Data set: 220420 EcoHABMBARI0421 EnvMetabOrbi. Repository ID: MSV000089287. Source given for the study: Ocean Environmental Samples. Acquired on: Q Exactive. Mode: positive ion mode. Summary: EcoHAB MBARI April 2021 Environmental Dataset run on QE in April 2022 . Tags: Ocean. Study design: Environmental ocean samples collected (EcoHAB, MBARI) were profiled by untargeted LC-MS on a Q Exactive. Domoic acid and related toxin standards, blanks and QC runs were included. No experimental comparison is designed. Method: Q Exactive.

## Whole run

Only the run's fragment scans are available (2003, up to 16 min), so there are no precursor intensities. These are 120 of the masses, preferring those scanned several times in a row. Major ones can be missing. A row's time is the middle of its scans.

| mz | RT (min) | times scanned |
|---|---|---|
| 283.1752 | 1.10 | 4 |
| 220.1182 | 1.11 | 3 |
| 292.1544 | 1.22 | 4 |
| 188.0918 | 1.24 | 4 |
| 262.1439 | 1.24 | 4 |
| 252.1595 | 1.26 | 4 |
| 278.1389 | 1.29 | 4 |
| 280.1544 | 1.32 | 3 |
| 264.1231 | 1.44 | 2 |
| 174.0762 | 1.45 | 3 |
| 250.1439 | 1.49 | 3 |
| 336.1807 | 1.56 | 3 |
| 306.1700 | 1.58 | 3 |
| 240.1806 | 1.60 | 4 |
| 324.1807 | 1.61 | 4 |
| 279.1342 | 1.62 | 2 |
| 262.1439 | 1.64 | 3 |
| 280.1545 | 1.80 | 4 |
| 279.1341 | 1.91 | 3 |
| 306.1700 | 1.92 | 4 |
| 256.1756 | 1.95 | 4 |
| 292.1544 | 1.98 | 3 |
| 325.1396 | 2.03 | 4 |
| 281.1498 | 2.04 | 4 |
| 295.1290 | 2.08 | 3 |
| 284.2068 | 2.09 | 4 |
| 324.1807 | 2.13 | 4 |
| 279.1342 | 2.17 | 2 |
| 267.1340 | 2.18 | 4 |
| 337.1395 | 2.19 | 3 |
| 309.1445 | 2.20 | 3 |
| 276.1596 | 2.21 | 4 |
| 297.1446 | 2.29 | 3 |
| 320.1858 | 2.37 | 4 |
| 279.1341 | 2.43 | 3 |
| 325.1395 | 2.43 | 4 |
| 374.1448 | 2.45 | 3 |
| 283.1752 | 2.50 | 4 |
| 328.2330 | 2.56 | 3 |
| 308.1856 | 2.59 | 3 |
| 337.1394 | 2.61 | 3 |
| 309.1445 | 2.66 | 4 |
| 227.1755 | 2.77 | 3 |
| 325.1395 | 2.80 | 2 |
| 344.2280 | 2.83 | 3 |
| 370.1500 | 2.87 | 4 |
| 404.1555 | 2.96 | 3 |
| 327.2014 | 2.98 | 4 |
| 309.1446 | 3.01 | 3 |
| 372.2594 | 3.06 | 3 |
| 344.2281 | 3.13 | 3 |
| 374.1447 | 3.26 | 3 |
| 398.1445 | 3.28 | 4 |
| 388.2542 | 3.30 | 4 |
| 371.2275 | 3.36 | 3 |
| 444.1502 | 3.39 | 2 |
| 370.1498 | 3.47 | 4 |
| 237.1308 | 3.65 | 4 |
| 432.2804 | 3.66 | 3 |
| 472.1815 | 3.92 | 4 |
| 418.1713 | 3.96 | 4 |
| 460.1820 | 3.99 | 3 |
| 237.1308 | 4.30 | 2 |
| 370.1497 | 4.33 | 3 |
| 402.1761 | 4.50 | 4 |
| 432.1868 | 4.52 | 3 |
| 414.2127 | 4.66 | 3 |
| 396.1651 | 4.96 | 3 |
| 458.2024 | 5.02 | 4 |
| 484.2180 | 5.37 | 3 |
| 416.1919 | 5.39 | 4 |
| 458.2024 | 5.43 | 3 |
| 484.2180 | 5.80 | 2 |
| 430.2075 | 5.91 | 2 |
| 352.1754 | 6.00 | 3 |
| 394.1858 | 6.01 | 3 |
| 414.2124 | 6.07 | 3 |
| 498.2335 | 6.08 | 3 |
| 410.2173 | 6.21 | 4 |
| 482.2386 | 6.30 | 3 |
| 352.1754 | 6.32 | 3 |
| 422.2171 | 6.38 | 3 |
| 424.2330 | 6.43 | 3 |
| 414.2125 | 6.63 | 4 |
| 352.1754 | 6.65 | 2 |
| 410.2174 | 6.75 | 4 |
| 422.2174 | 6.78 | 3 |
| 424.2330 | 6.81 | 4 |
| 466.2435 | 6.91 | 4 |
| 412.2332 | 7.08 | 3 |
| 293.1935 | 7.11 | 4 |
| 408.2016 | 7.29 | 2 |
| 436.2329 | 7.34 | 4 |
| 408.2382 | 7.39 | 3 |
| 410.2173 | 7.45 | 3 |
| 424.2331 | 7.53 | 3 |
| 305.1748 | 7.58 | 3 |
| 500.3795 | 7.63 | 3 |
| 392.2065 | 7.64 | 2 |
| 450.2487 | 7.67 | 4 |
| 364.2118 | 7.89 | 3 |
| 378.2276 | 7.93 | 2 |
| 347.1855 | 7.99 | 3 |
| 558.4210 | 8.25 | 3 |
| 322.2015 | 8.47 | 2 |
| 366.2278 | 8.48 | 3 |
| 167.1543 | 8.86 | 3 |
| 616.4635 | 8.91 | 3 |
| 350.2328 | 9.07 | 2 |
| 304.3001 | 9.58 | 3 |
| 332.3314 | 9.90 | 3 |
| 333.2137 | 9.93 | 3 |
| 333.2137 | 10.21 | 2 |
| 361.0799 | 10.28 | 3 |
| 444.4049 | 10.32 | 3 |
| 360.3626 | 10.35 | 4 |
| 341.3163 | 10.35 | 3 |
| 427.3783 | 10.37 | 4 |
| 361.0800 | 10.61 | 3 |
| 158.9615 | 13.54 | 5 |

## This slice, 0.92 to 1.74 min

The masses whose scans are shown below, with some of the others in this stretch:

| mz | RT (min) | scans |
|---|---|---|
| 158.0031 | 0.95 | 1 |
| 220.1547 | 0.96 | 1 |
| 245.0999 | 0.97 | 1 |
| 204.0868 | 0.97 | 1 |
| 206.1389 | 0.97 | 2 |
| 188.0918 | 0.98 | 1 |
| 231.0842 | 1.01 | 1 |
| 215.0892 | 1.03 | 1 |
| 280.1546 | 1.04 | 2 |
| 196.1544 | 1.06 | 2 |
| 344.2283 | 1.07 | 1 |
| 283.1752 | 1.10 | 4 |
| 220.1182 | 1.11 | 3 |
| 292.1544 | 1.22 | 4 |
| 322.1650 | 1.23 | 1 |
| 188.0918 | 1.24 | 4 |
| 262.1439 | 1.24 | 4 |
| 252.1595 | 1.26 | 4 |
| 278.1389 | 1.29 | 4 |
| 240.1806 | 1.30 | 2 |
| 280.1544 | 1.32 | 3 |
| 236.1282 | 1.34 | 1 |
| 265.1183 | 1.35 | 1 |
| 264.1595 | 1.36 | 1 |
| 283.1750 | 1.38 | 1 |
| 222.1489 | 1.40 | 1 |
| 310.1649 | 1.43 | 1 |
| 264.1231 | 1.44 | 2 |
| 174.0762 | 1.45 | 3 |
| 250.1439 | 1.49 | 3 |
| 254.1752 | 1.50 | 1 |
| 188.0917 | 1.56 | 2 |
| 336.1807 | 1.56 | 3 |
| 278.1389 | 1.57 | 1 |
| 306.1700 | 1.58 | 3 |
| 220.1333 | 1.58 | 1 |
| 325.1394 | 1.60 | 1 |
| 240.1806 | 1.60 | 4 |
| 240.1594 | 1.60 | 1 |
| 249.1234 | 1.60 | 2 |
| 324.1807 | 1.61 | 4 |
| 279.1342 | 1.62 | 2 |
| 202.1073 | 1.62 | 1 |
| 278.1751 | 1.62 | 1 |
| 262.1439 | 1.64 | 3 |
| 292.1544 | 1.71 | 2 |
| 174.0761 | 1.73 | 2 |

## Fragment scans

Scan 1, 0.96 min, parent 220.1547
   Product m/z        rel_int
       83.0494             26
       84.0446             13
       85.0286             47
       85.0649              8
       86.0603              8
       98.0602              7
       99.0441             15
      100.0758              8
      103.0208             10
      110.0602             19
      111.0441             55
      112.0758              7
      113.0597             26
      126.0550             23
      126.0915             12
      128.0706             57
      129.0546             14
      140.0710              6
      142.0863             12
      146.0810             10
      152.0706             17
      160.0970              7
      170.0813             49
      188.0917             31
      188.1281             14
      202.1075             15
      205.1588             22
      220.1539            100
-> Likely formula C10H21NO4 ([M+H]+, ion C10H22NO4+).
Annotated peaks:
- m/z 83.0494 C5H7O+
- m/z 84.0446 C4H6NO+
- m/z 85.0286 C4H5O2+
- m/z 85.0649 C5H9O+
- m/z 86.0603 C4H8NO+
- m/z 98.0602 C5H8NO+
- m/z 99.0441 C5H7O2+
- m/z 100.0758 C5H10NO+
- m/z 110.0602 C6H8NO+
- m/z 111.0441 C6H7O2+
- m/z 112.0758 C6H10NO+
- m/z 113.0597 C6H9O2+
- m/z 126.0915 C7H12NO+
- m/z 140.0710 C7H10NO2+
- m/z 142.0863 C7H12NO2+
- m/z 146.0810 C6H12NO3+
- m/z 160.0970 C7H14NO3+
- m/z 188.1281 C9H18NO3+
- m/z 220.1539 C10H22NO4+ precursor

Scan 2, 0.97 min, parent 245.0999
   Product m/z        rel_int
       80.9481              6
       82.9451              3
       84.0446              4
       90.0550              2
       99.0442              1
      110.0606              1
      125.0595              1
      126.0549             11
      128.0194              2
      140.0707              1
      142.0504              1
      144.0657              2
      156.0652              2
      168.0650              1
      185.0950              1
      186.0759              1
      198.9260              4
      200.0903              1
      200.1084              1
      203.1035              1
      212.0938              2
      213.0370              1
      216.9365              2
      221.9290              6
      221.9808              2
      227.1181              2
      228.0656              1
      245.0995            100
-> Ion formula probably C9H18NaO6+. The call may need more than this one scan.

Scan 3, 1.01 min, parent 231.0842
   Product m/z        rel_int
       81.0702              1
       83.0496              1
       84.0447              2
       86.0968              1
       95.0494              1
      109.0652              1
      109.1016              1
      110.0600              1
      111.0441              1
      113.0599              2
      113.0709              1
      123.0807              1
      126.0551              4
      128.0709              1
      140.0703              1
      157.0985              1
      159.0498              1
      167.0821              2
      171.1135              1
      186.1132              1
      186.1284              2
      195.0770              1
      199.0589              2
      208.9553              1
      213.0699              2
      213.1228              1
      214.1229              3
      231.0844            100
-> Losses from the precursor: CH4O to 199.0589. Fragments with one fitting formula: 167.0821 C8H11N2O2+, 140.0703 C7H10NO2+, 128.0709 C6H10NO2+, 126.0551 C6H8NO2+, 113.0709 C5H9N2O+, 110.0600 C6H8NO+, 95.0494 C6H7O+, 84.0447 C4H6NO+, 81.0702 C6H9+.

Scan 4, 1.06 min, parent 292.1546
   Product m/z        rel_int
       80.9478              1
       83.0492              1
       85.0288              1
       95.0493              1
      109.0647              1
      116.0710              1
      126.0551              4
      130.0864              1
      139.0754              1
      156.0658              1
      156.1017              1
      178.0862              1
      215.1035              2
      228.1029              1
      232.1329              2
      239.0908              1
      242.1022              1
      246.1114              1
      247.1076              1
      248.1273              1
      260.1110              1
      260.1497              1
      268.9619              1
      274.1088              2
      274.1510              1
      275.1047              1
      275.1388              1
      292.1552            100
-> Composition C16H22NO4+; not identified further. This scan alone may not settle the call.
Annotated peaks:
- m/z 83.0492 C5H7O+
- m/z 85.0288 C4H5O2+
- m/z 95.0493 C6H7O+
- m/z 109.0647 C7H9O+
- m/z 116.0710 C5H10NO2+
- m/z 126.0551 C6H8NO2+
- m/z 130.0864 C6H12NO2+
- m/z 139.0754 C8H11O2+
- m/z 156.0658 C7H10NO3+
- m/z 156.1017 C8H14NO2+
- m/z 178.0862 C10H12NO2+
- m/z 228.1029 C14H14NO2+
- m/z 232.1329 C14H18NO2+
- m/z 292.1552 C16H22NO4+ precursor

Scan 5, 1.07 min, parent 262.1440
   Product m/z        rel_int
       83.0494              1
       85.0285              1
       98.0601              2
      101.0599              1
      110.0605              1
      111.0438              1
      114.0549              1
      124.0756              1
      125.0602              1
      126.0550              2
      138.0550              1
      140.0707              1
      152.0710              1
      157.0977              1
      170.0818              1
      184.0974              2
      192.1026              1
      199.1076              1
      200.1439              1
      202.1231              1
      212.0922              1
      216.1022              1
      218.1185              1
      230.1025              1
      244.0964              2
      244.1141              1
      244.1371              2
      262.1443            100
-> Composition C15H20NO3+; not identified further.
Possible structures for C15H19NO3 [M+H]+ (probability):
- O=C1C=C2C(CCN3C(=O)CC4CCCCC243)CO1, p=12%
- other, p=88%
Annotated peaks:
- m/z 83.0494 C5H7O+
- m/z 85.0285 C4H5O2+
- m/z 98.0601 C5H8NO+
- m/z 101.0599 C5H9O2+
- m/z 110.0605 C6H8NO+
- m/z 111.0438 C6H7O2+
- m/z 114.0549 C5H8NO2+
- m/z 124.0756 C7H10NO+
- m/z 125.0602 C7H9O2+
- m/z 126.0550 C6H8NO2+
- m/z 138.0550 C7H8NO2+
- m/z 140.0707 C7H10NO2+
- m/z 152.0710 C8H10NO2+
- m/z 170.0818 C8H12NO3+
- m/z 184.0974 C9H14NO3+
- m/z 192.1026 C11H14NO2+
- m/z 200.1439 C14H18N+
- m/z 202.1231 C13H16NO+
- m/z 216.1022 C13H14NO2+
- m/z 218.1185 C13H16NO2+
- m/z 262.1443 C15H20NO3+ precursor

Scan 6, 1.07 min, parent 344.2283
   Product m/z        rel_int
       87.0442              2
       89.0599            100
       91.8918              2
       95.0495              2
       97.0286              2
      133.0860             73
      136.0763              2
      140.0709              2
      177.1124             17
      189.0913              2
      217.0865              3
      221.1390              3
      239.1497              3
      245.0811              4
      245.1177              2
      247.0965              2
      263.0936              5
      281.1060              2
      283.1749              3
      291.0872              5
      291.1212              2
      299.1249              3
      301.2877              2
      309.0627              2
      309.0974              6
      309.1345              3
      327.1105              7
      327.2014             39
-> Likely heptaethylene glycol, OCCOCCOCCOCCOCCOCCOCCO or a close isomer (C14H30O8, [M+NH4]+).
Possible structures for C14H30O8 [M+NH4]+ (probability):
- heptaethylene glycol, OCCOCCOCCOCCOCCOCCOCCO, p=14%
- other, p=86%
Annotated peaks:
- m/z 89.0599 C4H9O2+
- m/z 133.0860 C6H13O3+
- m/z 177.1124 C8H17O4+
- m/z 327.2014 C14H31O8+

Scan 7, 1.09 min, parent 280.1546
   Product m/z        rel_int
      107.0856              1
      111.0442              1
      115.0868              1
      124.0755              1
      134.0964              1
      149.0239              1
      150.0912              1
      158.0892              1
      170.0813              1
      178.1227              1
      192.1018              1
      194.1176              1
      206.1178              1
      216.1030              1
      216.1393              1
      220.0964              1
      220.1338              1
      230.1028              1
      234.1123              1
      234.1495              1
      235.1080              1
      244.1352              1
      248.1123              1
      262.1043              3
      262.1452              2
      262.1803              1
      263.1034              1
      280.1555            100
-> Composition C15H22NO4+; not identified further.
Annotated peaks:
- m/z 107.0856 C8H11+
- m/z 111.0442 C6H7O2+
- m/z 124.0755 C7H10NO+
- m/z 134.0964 C9H12N+
- m/z 149.0239 C8H5O3+
- m/z 150.0912 C9H12NO+
- m/z 170.0813 C8H12NO3+
- m/z 178.1227 C11H16NO+
- m/z 192.1018 C11H14NO2+
- m/z 194.1176 C11H16NO2+
- m/z 206.1178 C12H16NO2+
- m/z 216.1030 C13H14NO2+
- m/z 216.1393 C14H18NO+
- m/z 220.0964 C12H14NO3+
- m/z 220.1338 C13H18NO2+
- m/z 234.1123 C13H16NO3+
- m/z 234.1495 C14H20NO2+
- m/z 280.1555 C15H22NO4+ precursor

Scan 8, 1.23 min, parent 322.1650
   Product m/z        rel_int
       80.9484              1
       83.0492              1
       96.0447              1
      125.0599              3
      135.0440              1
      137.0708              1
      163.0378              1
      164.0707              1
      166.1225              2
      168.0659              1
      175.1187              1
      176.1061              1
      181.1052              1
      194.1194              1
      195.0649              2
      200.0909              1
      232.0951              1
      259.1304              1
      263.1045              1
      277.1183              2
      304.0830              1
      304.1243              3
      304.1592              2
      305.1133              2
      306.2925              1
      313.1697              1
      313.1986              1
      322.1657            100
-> Ion formula probably C17H24NO5+.

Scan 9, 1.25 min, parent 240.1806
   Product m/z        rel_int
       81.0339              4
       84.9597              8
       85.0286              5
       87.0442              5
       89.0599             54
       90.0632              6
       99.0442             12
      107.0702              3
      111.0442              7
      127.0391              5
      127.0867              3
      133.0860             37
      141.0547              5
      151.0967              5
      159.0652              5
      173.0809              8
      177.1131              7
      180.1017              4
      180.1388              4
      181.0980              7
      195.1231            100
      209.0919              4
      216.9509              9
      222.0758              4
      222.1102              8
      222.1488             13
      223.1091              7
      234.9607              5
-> Likely formula C10H22O5 ([M+NH4]+, ion C10H26NO5+). Likely class: Organooxygen compounds.
Possible structures for C10H22O5 [M+NH4]+ (probability):
- 3,6,9,12-Tetraoxatetradecan-1-ol, CCOCCOCCOCCOCCO, p=43%
- other, p=57%
Annotated peaks:
- m/z 85.0286 C4H5O2+
- m/z 87.0442 C4H7O2+
- m/z 89.0599 C4H9O2+
- m/z 99.0442 C5H7O2+
- m/z 111.0442 C6H7O2+
- m/z 151.0967 C6H15O4+
- m/z 177.1131 C8H17O4+
- m/z 195.1231 C8H19O5+

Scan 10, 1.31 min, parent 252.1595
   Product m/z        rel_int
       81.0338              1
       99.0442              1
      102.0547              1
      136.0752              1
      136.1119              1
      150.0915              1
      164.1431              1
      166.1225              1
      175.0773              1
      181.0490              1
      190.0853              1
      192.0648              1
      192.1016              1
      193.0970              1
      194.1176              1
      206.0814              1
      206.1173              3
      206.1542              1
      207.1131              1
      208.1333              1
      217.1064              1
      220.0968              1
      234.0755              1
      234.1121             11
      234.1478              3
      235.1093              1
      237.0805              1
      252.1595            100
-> Ion formula probably C14H22NO3+.

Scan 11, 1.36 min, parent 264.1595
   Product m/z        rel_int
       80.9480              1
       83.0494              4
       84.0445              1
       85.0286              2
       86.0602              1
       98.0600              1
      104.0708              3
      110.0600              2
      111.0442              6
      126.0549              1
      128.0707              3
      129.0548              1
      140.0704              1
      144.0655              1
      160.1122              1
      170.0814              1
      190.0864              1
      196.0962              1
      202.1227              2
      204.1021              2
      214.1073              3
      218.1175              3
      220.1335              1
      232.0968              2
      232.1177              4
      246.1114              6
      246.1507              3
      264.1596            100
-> Ion formula probably C15H22NO3+.
Annotated peaks:
- m/z 83.0494 C5H7O+
- m/z 84.0445 C4H6NO+
- m/z 85.0286 C4H5O2+
- m/z 86.0602 C4H8NO+
- m/z 98.0600 C5H8NO+
- m/z 104.0708 C4H10NO2+
- m/z 110.0600 C6H8NO+
- m/z 111.0442 C6H7O2+
- m/z 126.0549 C6H8NO2+
- m/z 128.0707 C6H10NO2+
- m/z 129.0548 C6H9O3+
- m/z 140.0704 C7H10NO2+
- m/z 144.0655 C6H10NO3+
- m/z 160.1122 C11H14N+
- m/z 170.0814 C8H12NO3+
- m/z 190.0864 C11H12NO2+
- m/z 196.0962 C10H14NO3+
- m/z 202.1227 C13H16NO+
- m/z 204.1021 C12H14NO2+
- m/z 218.1175 C13H16NO2+
- m/z 220.1335 C13H18NO2+
- m/z 264.1596 C15H22NO3+ precursor

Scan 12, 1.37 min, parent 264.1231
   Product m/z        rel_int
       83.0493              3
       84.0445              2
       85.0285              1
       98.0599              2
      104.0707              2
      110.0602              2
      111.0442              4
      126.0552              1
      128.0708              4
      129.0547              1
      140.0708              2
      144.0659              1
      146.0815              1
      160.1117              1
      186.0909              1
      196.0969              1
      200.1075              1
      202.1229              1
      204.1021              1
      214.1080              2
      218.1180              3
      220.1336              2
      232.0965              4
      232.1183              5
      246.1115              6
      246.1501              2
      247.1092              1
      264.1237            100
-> Ion formula probably C14H18NO4+.
Annotated peaks:
- m/z 83.0493 C5H7O+
- m/z 84.0445 C4H6NO+
- m/z 85.0285 C4H5O2+
- m/z 98.0599 C5H8NO+
- m/z 104.0707 C4H10NO2+
- m/z 110.0602 C6H8NO+
- m/z 111.0442 C6H7O2+
- m/z 126.0552 C6H8NO2+
- m/z 128.0708 C6H10NO2+
- m/z 129.0547 C6H9O3+
- m/z 140.0708 C7H10NO2+
- m/z 144.0659 C6H10NO3+
- m/z 146.0815 C6H12NO3+
- m/z 160.1117 C11H14N+
- m/z 186.0909 C12H12NO+
- m/z 196.0969 C10H14NO3+
- m/z 200.1075 C13H14NO+
- m/z 202.1229 C13H16NO+
- m/z 204.1021 C12H14NO2+
- m/z 214.1080 C10H16NO4+
- m/z 218.1180 C13H16NO2+
- m/z 220.1336 C13H18NO2+
- m/z 232.0965 C13H14NO3+
- m/z 264.1237 C14H18NO4+ precursor

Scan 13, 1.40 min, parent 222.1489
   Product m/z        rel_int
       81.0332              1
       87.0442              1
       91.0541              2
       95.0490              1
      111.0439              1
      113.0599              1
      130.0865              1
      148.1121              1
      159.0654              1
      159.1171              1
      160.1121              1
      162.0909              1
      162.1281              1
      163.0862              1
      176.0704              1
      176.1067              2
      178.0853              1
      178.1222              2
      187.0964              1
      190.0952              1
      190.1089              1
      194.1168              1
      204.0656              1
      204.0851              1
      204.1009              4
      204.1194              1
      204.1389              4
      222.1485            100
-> Ion formula probably C13H20NO2+.
Annotated peaks:
- m/z 81.0332 C5H5O+
- m/z 87.0442 C4H7O2+
- m/z 91.0541 C7H7+
- m/z 95.0490 C6H7O+
- m/z 111.0439 C6H7O2+
- m/z 113.0599 C6H9O2+
- m/z 130.0865 C6H12NO2+
- m/z 148.1121 C10H14N+
- m/z 159.1171 C12H15+
- m/z 160.1121 C11H14N+
- m/z 162.0909 C10H12NO+
- m/z 162.1281 C11H16N+
- m/z 176.1067 C11H14NO+
- m/z 178.1222 C11H16NO+
- m/z 194.1168 C11H16NO2+
- m/z 204.1389 C13H18NO+
- m/z 222.1485 C13H20NO2+ precursor

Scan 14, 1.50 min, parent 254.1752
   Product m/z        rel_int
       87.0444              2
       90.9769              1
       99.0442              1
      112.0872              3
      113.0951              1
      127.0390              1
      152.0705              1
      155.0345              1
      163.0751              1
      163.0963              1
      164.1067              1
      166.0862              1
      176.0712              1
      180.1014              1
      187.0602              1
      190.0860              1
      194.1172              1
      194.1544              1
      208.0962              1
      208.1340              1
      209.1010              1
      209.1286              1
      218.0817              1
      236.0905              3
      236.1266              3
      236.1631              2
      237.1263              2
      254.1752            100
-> Ion formula probably C14H24NO3+. This scan alone may not settle the call.

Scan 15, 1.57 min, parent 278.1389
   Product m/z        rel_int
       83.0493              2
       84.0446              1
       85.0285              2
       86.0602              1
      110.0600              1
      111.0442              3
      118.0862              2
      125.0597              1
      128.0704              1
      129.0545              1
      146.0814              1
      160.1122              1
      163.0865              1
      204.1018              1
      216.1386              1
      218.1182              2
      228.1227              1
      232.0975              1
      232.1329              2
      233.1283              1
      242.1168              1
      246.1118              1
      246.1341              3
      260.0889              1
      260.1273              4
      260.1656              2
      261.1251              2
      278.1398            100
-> Composition C15H20NO4+; not identified further.
Annotated peaks:
- m/z 83.0493 C5H7O+
- m/z 84.0446 C4H6NO+
- m/z 85.0285 C4H5O2+
- m/z 86.0602 C4H8NO+
- m/z 110.0600 C6H8NO+
- m/z 111.0442 C6H7O2+
- m/z 118.0862 C5H12NO2+
- m/z 125.0597 C7H9O2+
- m/z 128.0704 C6H10NO2+
- m/z 129.0545 C6H9O3+
- m/z 146.0814 C6H12NO3+
- m/z 160.1122 C11H14N+
- m/z 204.1018 C12H14NO2+
- m/z 216.1386 C14H18NO+
- m/z 218.1182 C13H16NO2+
- m/z 228.1227 C11H18NO4+
- m/z 232.0975 C13H14NO3+
- m/z 232.1329 C14H18NO2+
- m/z 242.1168 C15H16NO2+
- m/z 246.1118 C14H16NO3+
- m/z 278.1398 C15H20NO4+ precursor

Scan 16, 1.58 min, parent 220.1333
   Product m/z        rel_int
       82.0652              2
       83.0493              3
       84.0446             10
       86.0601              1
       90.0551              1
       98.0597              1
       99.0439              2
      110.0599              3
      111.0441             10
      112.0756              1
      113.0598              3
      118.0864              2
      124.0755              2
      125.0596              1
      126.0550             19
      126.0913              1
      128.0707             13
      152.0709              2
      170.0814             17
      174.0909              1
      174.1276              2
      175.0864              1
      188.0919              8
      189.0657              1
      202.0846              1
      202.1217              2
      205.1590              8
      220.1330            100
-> Likely formula C13H17NO2 ([M+H]+, ion C13H18NO2+).
Annotated peaks:
- m/z 82.0652 C5H8N+
- m/z 83.0493 C5H7O+
- m/z 84.0446 C4H6NO+
- m/z 86.0601 C4H8NO+
- m/z 90.0551 C3H8NO2+
- m/z 98.0597 C5H8NO+
- m/z 99.0439 C5H7O2+
- m/z 110.0599 C6H8NO+
- m/z 111.0441 C6H7O2+
- m/z 112.0756 C6H10NO+
- m/z 113.0598 C6H9O2+
- m/z 118.0864 C5H12NO2+
- m/z 124.0755 C7H10NO+
- m/z 125.0596 C7H9O2+
- m/z 126.0550 C6H8NO2+
- m/z 126.0913 C7H12NO+
- m/z 128.0707 C6H10NO2+
- m/z 152.0709 C8H10NO2+
- m/z 174.0909 C11H12NO+
- m/z 174.1276 C12H16N+
- m/z 220.1330 C13H18NO2+ precursor

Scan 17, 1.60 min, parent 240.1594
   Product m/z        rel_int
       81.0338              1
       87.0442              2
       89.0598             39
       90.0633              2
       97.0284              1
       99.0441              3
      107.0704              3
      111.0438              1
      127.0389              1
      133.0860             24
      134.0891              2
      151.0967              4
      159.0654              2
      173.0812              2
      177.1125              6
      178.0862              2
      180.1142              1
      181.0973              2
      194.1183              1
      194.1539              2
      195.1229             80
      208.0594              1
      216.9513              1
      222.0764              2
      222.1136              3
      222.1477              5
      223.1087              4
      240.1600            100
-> Ion formula probably C13H22NO3+. This scan alone may not settle the call.

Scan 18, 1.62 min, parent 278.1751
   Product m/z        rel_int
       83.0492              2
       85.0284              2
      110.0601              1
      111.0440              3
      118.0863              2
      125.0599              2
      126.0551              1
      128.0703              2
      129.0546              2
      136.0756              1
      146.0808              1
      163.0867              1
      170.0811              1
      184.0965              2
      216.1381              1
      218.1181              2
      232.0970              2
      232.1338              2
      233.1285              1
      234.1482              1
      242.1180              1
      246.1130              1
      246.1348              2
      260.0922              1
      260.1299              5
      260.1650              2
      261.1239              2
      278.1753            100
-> Ion formula probably C16H24NO3+.
Annotated peaks:
- m/z 83.0492 C5H7O+
- m/z 85.0284 C4H5O2+
- m/z 110.0601 C6H8NO+
- m/z 111.0440 C6H7O2+
- m/z 118.0863 C5H12NO2+
- m/z 125.0599 C7H9O2+
- m/z 126.0551 C6H8NO2+
- m/z 128.0703 C6H10NO2+
- m/z 129.0546 C6H9O3+
- m/z 136.0756 C8H10NO+
- m/z 146.0808 C6H12NO3+
- m/z 170.0811 C8H12NO3+
- m/z 184.0965 C9H14NO3+
- m/z 216.1381 C14H18NO+
- m/z 218.1181 C13H16NO2+
- m/z 232.1338 C14H18NO2+
- m/z 234.1482 C14H20NO2+
- m/z 260.1650 C16H22NO2+
- m/z 278.1753 C16H24NO3+ precursor

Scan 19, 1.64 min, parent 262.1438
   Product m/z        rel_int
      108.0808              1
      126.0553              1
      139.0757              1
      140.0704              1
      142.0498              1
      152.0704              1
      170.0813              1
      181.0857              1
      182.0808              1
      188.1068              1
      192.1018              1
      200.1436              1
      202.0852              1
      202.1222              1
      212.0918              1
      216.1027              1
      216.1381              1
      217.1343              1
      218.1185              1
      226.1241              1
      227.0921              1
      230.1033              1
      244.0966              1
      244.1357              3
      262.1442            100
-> Ion formula probably C15H20NO3+.
Annotated peaks:
- m/z 108.0808 C7H10N+
- m/z 126.0553 C6H8NO2+
- m/z 139.0757 C8H11O2+
- m/z 140.0704 C7H10NO2+
- m/z 142.0498 C6H8NO3+
- m/z 152.0704 C8H10NO2+
- m/z 170.0813 C8H12NO3+
- m/z 181.0857 C10H13O3+
- m/z 182.0808 C9H12NO3+
- m/z 188.1068 C12H14NO+
- m/z 192.1018 C11H14NO2+
- m/z 200.1436 C14H18N+
- m/z 202.1222 C13H16NO+
- m/z 216.1027 C13H14NO2+
- m/z 216.1381 C14H18NO+
- m/z 218.1185 C13H16NO2+
- m/z 262.1442 C15H20NO3+ precursor

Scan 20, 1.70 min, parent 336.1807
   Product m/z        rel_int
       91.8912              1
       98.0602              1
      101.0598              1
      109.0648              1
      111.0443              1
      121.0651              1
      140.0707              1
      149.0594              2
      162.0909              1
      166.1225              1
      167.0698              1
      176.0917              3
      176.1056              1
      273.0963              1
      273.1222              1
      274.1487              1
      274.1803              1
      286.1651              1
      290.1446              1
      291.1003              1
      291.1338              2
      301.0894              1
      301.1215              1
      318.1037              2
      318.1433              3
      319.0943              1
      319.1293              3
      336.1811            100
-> Ion formula probably C18H26NO5+. This scan alone may not settle the call.

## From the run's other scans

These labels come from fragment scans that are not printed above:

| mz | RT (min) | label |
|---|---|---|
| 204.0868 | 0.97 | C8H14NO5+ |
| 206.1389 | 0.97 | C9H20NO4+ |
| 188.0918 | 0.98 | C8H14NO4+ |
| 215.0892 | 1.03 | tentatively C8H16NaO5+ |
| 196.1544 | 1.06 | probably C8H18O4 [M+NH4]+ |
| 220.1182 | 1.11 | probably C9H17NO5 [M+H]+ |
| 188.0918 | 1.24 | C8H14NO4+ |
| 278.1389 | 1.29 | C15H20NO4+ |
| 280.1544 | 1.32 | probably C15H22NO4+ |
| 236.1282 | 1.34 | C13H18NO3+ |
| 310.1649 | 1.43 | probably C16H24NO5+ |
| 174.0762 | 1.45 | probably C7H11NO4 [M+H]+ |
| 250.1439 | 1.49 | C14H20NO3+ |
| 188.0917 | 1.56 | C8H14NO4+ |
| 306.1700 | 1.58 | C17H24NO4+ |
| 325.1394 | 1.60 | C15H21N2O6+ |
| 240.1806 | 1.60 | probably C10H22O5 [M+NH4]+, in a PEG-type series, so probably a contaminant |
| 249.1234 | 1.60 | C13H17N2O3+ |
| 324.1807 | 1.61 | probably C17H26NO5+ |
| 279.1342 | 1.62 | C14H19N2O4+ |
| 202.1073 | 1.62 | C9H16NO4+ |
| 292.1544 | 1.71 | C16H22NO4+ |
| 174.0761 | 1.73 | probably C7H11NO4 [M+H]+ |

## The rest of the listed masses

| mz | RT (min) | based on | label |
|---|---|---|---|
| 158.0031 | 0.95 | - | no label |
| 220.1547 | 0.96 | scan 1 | probably C10H21NO4 [M+H]+ |
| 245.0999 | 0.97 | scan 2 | tentatively C9H18NaO6+ |
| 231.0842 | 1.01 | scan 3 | no label |
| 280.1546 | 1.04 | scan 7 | C15H22NO4+ |
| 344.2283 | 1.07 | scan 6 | likely heptaethylene glycol or an isomer, C14H30O8 [M+NH4]+, usually a lab contaminant |
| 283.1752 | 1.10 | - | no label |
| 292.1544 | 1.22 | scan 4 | probably C16H22NO4+ |
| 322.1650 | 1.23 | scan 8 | tentatively C17H24NO5+ |
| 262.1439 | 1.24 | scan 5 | C15H20NO3+ |
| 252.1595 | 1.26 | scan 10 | tentatively C14H22NO3+ |
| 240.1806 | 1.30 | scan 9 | probably C10H22O5 [M+NH4]+ |
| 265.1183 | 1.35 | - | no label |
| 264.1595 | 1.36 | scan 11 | tentatively C15H22NO3+ |
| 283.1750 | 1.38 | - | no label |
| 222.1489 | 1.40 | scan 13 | tentatively C13H20NO2+ |
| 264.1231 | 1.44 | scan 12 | tentatively C14H18NO4+ |
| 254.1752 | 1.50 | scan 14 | tentatively C14H24NO3+ |
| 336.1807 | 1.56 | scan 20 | tentatively C18H26NO5+ |
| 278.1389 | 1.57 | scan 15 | C15H20NO4+ |
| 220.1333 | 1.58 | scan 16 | probably C13H17NO2 [M+H]+ |
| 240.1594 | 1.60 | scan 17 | tentatively C13H22NO3+ |
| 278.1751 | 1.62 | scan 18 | tentatively C16H24NO3+ |
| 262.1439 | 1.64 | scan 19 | tentatively C15H20NO3+ |